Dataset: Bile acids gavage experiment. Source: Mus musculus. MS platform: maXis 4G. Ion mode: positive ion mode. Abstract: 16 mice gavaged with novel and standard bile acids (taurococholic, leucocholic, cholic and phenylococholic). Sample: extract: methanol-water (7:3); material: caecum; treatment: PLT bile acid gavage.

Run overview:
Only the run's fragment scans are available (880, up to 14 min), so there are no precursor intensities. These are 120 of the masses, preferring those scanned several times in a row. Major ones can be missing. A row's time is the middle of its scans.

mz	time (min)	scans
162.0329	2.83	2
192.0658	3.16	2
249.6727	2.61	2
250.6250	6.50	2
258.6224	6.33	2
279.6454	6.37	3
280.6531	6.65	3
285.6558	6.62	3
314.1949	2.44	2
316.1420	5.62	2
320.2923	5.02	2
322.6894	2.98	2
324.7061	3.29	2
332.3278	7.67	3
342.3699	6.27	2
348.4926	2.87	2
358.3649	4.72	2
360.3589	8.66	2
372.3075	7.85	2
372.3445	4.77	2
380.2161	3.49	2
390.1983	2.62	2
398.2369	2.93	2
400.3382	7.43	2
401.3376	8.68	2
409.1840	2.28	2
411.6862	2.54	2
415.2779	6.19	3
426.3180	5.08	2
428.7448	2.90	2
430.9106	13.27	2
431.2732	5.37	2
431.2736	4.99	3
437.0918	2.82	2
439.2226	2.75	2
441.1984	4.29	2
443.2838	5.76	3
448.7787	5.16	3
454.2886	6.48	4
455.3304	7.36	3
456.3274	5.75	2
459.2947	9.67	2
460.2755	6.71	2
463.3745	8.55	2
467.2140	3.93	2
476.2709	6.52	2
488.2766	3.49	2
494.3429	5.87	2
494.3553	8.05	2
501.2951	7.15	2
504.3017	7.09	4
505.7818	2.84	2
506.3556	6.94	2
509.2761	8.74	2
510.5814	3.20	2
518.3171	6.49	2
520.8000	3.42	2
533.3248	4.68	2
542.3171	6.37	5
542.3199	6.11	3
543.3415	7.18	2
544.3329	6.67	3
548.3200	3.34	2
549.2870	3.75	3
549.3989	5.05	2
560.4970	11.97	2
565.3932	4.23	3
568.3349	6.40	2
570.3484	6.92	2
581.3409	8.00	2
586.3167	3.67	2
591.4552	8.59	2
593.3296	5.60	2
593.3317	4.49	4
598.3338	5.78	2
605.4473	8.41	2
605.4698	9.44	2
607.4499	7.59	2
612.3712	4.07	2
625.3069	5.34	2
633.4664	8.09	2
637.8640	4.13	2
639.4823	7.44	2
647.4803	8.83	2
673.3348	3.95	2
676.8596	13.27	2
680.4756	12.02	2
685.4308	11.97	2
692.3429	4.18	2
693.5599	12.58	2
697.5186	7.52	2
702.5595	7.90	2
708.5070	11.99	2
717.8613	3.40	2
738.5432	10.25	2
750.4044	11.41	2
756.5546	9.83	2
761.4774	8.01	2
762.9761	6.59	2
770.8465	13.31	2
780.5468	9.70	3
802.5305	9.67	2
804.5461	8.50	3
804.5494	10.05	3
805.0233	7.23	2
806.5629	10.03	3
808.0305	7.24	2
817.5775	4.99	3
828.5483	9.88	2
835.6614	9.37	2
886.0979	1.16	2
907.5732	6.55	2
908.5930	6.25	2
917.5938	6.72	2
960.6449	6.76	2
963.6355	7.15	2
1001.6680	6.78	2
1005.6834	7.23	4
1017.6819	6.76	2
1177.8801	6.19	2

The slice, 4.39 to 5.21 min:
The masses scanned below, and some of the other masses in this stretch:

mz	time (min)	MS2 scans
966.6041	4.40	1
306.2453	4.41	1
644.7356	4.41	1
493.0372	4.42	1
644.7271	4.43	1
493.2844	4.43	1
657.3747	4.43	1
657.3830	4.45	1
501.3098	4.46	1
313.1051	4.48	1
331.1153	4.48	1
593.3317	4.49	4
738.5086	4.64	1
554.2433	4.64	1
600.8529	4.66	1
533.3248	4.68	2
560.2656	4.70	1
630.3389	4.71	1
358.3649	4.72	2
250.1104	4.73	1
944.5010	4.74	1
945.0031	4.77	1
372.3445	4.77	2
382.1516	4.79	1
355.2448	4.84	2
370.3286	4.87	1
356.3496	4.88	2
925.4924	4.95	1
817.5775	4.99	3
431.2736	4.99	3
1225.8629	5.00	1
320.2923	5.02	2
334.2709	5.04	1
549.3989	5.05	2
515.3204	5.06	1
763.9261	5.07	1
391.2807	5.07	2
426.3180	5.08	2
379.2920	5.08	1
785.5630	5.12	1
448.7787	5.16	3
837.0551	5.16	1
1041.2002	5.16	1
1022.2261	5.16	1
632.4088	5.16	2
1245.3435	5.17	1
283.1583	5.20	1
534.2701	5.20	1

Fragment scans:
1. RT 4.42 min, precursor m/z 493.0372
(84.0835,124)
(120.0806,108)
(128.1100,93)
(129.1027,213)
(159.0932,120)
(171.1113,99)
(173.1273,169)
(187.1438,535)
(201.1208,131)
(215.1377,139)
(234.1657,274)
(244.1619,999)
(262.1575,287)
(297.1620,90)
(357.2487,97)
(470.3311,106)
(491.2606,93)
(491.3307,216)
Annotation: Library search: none. No formula scored well. By mass alone: 129.1027 C6H13N2O+, 120.0806 C8H10N+.

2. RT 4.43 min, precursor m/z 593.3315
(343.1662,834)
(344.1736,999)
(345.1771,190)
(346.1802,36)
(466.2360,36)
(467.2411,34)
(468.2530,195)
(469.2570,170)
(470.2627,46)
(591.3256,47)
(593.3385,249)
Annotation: Ion C33H45N4O6+, likely [M+H]+ of C33H44N4O6; structure open. Estimated probability 0.88. Likely class: Tetrapyrroles and derivatives.
Fragment ions:
- m/z 343.1662 C19H23N2O4+
- m/z 344.1736 C19H24N2O4+•
- m/z 468.2530 C31H34NO3+
- m/z 469.2570 C26H35N3O5+•
- m/z 593.3385 C33H45N4O6+ (precursor)
Ranked candidates for C33H44N4O6 [M+H]+:
- CCC1=C(C)C(=O)NC1CC1=NC(=Cc2[nH]c(CC3NC(=O)C(CC)C3C)c(C)c2CCC(=O)O)C(CCC(=O)O)=C1C (in silico) (12%)
- CCC=C(C)C(Cc1[nH]c(C=C2N=C(CC3NC(=O)C(C)=C3CC)C(C)=C2CCC(=O)O)c(CCC(=O)O)c1C)NC=O (4%)
- something else (84%)

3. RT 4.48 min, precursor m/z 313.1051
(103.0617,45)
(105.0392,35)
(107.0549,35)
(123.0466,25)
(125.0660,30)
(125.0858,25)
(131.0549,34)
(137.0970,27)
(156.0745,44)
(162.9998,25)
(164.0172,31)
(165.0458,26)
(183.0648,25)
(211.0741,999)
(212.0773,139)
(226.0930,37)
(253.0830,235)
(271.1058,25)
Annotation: Tentative composition C18H17O5+. A better scan would help confirm this.

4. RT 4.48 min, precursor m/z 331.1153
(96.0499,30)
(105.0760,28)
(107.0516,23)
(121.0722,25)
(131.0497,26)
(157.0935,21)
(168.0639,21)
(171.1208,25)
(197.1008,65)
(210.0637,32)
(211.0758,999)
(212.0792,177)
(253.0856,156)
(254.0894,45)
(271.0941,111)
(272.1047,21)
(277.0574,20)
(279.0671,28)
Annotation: Tentative composition C18H19O6+. This ion alone may not settle the call. Estimated probability 0.73.
Fragment ions:
- m/z 211.0758 C14H11O2+ loss of C4H8O4
- m/z 253.0856 C16H13O3+ loss of C2H6O3

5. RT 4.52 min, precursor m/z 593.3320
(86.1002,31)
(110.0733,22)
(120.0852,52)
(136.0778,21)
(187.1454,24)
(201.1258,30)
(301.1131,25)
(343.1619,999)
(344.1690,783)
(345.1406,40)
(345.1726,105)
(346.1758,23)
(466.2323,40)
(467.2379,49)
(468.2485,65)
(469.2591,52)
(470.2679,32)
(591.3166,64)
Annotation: Ion C33H45N4O6+, likely [M+H]+ of C33H44N4O6; structure open. Estimated probability 0.71.
Fragment ions:
- m/z 343.1619 C14H23N4O6+
- m/z 344.1690 C14H24N4O6+•
- m/z 468.2485 C26H34N3O5+ loss of C7H11NO
- m/z 469.2591 C28H37O6+ loss of C5H8N4
Ranked candidates for C33H44N4O6 [M+H]+:
- CCC1=C(C)C(Cc2[nH]c(C=C3N=C(CC4NC(=O)C(C)C4CC)C(C)=C3CCC(=O)O)c(CCC(=O)O)c2C)NC1=O (in silico) (16%)
- something else (84%)

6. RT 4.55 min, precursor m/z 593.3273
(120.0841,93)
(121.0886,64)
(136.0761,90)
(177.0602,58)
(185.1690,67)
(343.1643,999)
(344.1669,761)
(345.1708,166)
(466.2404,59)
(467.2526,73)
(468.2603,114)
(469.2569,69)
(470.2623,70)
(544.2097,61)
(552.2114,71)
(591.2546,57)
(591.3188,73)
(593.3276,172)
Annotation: The ion is C33H45N4O6+. A better scan would help confirm this.

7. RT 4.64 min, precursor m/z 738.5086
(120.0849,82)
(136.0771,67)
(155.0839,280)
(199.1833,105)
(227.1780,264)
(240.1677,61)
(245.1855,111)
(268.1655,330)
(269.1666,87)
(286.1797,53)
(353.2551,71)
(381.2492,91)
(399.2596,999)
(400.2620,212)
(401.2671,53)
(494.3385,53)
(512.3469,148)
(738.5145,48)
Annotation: Ion C37H68N7O8+, likely [M+H]+ of C37H67N7O8; structure open. Estimated probability 0.83.
Fragment ions:
- m/z 240.1677 C7H22N5O4+
- m/z 268.1655 C13H22N3O3+
- m/z 512.3469 C25H46N5O6+
- m/z 738.5145 C37H68N7O8+ (precursor)

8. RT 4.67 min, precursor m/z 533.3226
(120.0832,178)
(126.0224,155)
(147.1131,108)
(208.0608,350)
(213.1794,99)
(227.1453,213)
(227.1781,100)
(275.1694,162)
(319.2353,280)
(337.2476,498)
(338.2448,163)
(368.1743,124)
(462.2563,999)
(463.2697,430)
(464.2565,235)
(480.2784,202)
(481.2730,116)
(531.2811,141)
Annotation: The ion is C26H49N2O7S+. A better scan would help confirm this. Estimated probability 0.94.
Fragment ions:
- m/z 126.0224 C2H8NO3S+
- m/z 147.1131 C6H15N2O2+
- m/z 208.0608 C10H10NO4+
- m/z 275.1694 C14H27O3S+
- m/z 338.2448 C20H34O4+•
- m/z 368.1743 C15H30NO7S+ loss of C11H19N
- m/z 480.2784 C26H42NO5S+ loss of 2 H2O + NH3
- m/z 481.2730 C25H41N2O5S+

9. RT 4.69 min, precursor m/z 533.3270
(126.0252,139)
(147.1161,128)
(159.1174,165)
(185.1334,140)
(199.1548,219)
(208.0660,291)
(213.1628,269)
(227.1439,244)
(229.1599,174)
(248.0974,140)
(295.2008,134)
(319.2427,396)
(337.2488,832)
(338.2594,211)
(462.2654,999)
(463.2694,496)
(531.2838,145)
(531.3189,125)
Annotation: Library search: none. No formula scored well. By mass alone: 159.1174 C12H15+.

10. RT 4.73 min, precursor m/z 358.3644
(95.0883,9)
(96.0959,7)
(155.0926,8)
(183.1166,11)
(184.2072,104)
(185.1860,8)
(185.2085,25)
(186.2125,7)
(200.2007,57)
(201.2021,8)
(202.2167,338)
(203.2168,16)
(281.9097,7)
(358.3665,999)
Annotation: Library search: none. Ranked ion formulas (unconfirmed): C22H48NO2+, score 0.66. If right, neutral C22H47NO2, [M+H]+. If C22H48NO2+: assigned product ions: 202.2167 C12H28NO+, 200.2007 C12H26NO+, 184.2072 C12H26N+.

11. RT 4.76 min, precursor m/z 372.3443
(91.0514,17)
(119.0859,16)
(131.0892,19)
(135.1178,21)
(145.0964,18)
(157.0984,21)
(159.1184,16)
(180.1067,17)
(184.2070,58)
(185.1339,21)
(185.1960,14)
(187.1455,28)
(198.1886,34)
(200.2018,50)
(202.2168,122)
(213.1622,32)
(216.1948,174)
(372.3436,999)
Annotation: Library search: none. No formula scored well. By mass alone: 135.1178 C10H15+, 119.0859 C9H11+.

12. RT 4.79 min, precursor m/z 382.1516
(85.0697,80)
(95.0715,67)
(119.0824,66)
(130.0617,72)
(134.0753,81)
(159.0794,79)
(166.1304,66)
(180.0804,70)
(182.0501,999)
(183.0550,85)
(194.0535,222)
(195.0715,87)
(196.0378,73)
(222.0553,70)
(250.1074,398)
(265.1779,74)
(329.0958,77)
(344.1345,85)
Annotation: Ion C16H24N5O4S+, likely [M+H]+ of C16H23N5O4S; structure open. Estimated probability 0.76. Likely class: Purine nucleosides.
Fragment ions:
- m/z 119.0824 C4H11N2O2+
- m/z 130.0617 C4H8N3O2+
- m/z 134.0753 C4H12N3S+
- m/z 182.0501 C6H8N5S+
- m/z 250.1074 C13H16NO4+ loss of C3H8N4S
Ranked candidates for C16H23N5O4S [M+H]+:
- CSc1nc(NCC=C(C)C)c2ncn(C3OC(CO)C(O)C3O)c2n1 (44%)
- C=C(C)CCNc1nc(SC)nc2c1ncn2C1OC(CO)C(O)C1O (6%)
- CSc1nc2c(NCC=C(C)C)ncnc2n1C1OC(CO)C(O)C1O (4%)
- something else (46%)

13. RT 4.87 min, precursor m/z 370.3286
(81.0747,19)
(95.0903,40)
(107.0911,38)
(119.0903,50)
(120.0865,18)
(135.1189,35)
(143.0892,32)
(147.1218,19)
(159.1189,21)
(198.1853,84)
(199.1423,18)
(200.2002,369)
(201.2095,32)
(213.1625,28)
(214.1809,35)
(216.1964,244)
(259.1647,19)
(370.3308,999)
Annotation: Tentative composition C22H44NO3+. A better scan would help confirm this.

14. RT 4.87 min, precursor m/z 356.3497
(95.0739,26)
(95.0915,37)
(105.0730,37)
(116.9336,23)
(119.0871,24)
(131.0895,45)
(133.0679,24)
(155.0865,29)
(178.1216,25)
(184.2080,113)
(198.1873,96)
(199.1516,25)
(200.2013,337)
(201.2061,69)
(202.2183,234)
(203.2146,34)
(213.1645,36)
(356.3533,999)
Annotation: Tentative composition C22H46NO2+.

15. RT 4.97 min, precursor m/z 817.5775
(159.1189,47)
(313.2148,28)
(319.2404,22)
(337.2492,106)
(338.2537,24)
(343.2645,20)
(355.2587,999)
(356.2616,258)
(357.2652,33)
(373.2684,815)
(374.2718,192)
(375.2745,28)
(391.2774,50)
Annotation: The ion is C48H81O10+. A better scan would help confirm this. Some main peaks are unassigned, so the spectrum may be mixed.

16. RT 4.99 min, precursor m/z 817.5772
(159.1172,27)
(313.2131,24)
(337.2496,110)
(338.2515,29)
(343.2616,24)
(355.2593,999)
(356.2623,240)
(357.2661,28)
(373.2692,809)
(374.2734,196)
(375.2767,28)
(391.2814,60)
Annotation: The ion is C48H81O10+. A better scan would help confirm this. Some main peaks are unassigned, so the spectrum may be mixed.

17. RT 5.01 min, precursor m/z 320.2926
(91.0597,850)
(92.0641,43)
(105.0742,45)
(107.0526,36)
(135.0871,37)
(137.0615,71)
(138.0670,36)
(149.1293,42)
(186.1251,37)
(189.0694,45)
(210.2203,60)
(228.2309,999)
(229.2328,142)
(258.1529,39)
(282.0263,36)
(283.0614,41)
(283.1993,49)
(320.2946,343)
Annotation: The ion is C21H38NO+. A better scan would help confirm this.

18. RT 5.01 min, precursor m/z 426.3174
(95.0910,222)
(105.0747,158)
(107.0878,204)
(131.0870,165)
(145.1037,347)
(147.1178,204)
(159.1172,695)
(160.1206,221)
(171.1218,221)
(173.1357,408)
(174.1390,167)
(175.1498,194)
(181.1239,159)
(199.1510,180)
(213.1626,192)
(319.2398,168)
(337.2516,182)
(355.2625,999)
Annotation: Ion C24H44NO5+, likely [M+NH4]+ of C24H40O5; structure open. Some main peaks are unassigned, so the spectrum may be mixed.

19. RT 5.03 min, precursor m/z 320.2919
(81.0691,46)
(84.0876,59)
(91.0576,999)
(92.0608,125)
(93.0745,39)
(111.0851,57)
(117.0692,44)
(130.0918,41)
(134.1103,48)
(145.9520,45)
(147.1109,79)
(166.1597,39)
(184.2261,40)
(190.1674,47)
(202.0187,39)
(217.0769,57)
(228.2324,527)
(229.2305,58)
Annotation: The ion is C21H38NO+. A better scan would help confirm this. Some main peaks are unassigned, so the spectrum may be mixed.

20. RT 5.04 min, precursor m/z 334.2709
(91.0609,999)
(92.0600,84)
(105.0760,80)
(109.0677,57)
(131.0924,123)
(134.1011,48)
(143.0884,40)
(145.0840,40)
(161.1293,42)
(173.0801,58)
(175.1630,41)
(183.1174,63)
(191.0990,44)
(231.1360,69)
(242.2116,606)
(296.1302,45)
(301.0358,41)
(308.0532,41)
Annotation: Tentative composition C21H36NO2+. Some main peaks are unassigned, so the spectrum may be mixed.

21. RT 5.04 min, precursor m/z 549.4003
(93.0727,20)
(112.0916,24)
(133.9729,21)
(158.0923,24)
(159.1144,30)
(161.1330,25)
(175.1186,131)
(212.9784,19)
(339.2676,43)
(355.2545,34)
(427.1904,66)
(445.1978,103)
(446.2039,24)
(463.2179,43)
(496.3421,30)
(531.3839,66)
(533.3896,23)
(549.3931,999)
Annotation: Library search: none. No formula scored well. By mass alone: 161.1330 C12H17+, 158.0923 C6H12N3O2+.

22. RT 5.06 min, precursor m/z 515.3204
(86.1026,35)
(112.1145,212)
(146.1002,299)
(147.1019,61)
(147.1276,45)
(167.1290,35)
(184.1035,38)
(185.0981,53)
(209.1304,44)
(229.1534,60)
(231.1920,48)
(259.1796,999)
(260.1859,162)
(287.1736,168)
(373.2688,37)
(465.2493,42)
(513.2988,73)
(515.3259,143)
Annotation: Tentative composition C28H43N4O5+. A better scan would help confirm this. Estimated probability 0.79.
Ranked candidates for C28H42N4O5 [M+H]+:
- CC(C)CC1NCCN(C(Cc2ccccc2)C(=O)N2CCC(CC(N)=O)C2C(=O)OC(C)(C)C)C1=O (10%)
- something else (90%)

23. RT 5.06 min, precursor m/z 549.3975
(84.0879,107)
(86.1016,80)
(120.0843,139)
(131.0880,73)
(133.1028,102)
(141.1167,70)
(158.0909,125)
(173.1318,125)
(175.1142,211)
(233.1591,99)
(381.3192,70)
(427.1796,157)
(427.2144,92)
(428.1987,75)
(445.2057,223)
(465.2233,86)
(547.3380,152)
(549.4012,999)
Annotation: Tentative composition C30H53N4O5+. A better scan would help confirm this.

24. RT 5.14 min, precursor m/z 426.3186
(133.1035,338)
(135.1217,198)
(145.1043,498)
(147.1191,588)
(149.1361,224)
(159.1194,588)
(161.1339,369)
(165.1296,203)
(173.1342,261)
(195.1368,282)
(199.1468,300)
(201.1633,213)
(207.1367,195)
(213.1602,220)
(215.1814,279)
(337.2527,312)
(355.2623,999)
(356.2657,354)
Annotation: The ion is C24H44NO5+. A better scan would help confirm this. Some main peaks are unassigned, so the spectrum may be mixed.

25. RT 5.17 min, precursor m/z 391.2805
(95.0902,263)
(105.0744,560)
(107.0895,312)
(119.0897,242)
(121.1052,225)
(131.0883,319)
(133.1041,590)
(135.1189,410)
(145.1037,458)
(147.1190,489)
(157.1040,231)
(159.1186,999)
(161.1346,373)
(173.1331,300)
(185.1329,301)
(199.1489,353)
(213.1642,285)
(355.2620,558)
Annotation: The ion is C24H39O4+. A better scan would help confirm this. Some main peaks are unassigned, so the spectrum may be mixed.

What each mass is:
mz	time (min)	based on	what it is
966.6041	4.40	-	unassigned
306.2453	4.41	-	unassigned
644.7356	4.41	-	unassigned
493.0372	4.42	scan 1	unassigned
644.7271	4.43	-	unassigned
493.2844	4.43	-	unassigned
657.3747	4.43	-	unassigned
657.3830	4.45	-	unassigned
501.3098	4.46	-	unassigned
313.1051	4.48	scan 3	tentatively C18H17O5+
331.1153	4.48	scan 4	tentatively C18H19O6+
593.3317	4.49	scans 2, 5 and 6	probably C33H44N4O6 [M+H]+
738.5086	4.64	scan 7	probably C37H67N7O8 [M+H]+
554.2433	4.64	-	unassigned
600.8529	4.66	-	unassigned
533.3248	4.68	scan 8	probably C26H49N2O7S+
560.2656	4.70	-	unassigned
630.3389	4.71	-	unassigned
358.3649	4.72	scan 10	unassigned
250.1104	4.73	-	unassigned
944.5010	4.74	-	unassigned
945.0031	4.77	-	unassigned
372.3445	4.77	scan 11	unassigned
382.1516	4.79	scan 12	probably C16H23N5O4S [M+H]+
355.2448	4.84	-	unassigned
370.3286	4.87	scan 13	tentatively C22H44NO3+
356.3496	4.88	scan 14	tentatively C22H46NO2+
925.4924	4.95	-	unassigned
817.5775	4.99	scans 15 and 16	probably C48H81O10+ (the spectrum may be mixed)
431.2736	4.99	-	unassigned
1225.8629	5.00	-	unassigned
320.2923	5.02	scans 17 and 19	probably C21H38NO+
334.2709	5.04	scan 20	tentatively C21H36NO2+ (the spectrum may be mixed)
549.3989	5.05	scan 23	tentatively C30H53N4O5+
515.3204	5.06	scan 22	tentatively C28H43N4O5+
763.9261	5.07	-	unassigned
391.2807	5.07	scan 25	probably C24H39O4+ (the spectrum may be mixed)
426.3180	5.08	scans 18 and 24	probably C24H40O5 [M+NH4]+ (the spectrum may be mixed)
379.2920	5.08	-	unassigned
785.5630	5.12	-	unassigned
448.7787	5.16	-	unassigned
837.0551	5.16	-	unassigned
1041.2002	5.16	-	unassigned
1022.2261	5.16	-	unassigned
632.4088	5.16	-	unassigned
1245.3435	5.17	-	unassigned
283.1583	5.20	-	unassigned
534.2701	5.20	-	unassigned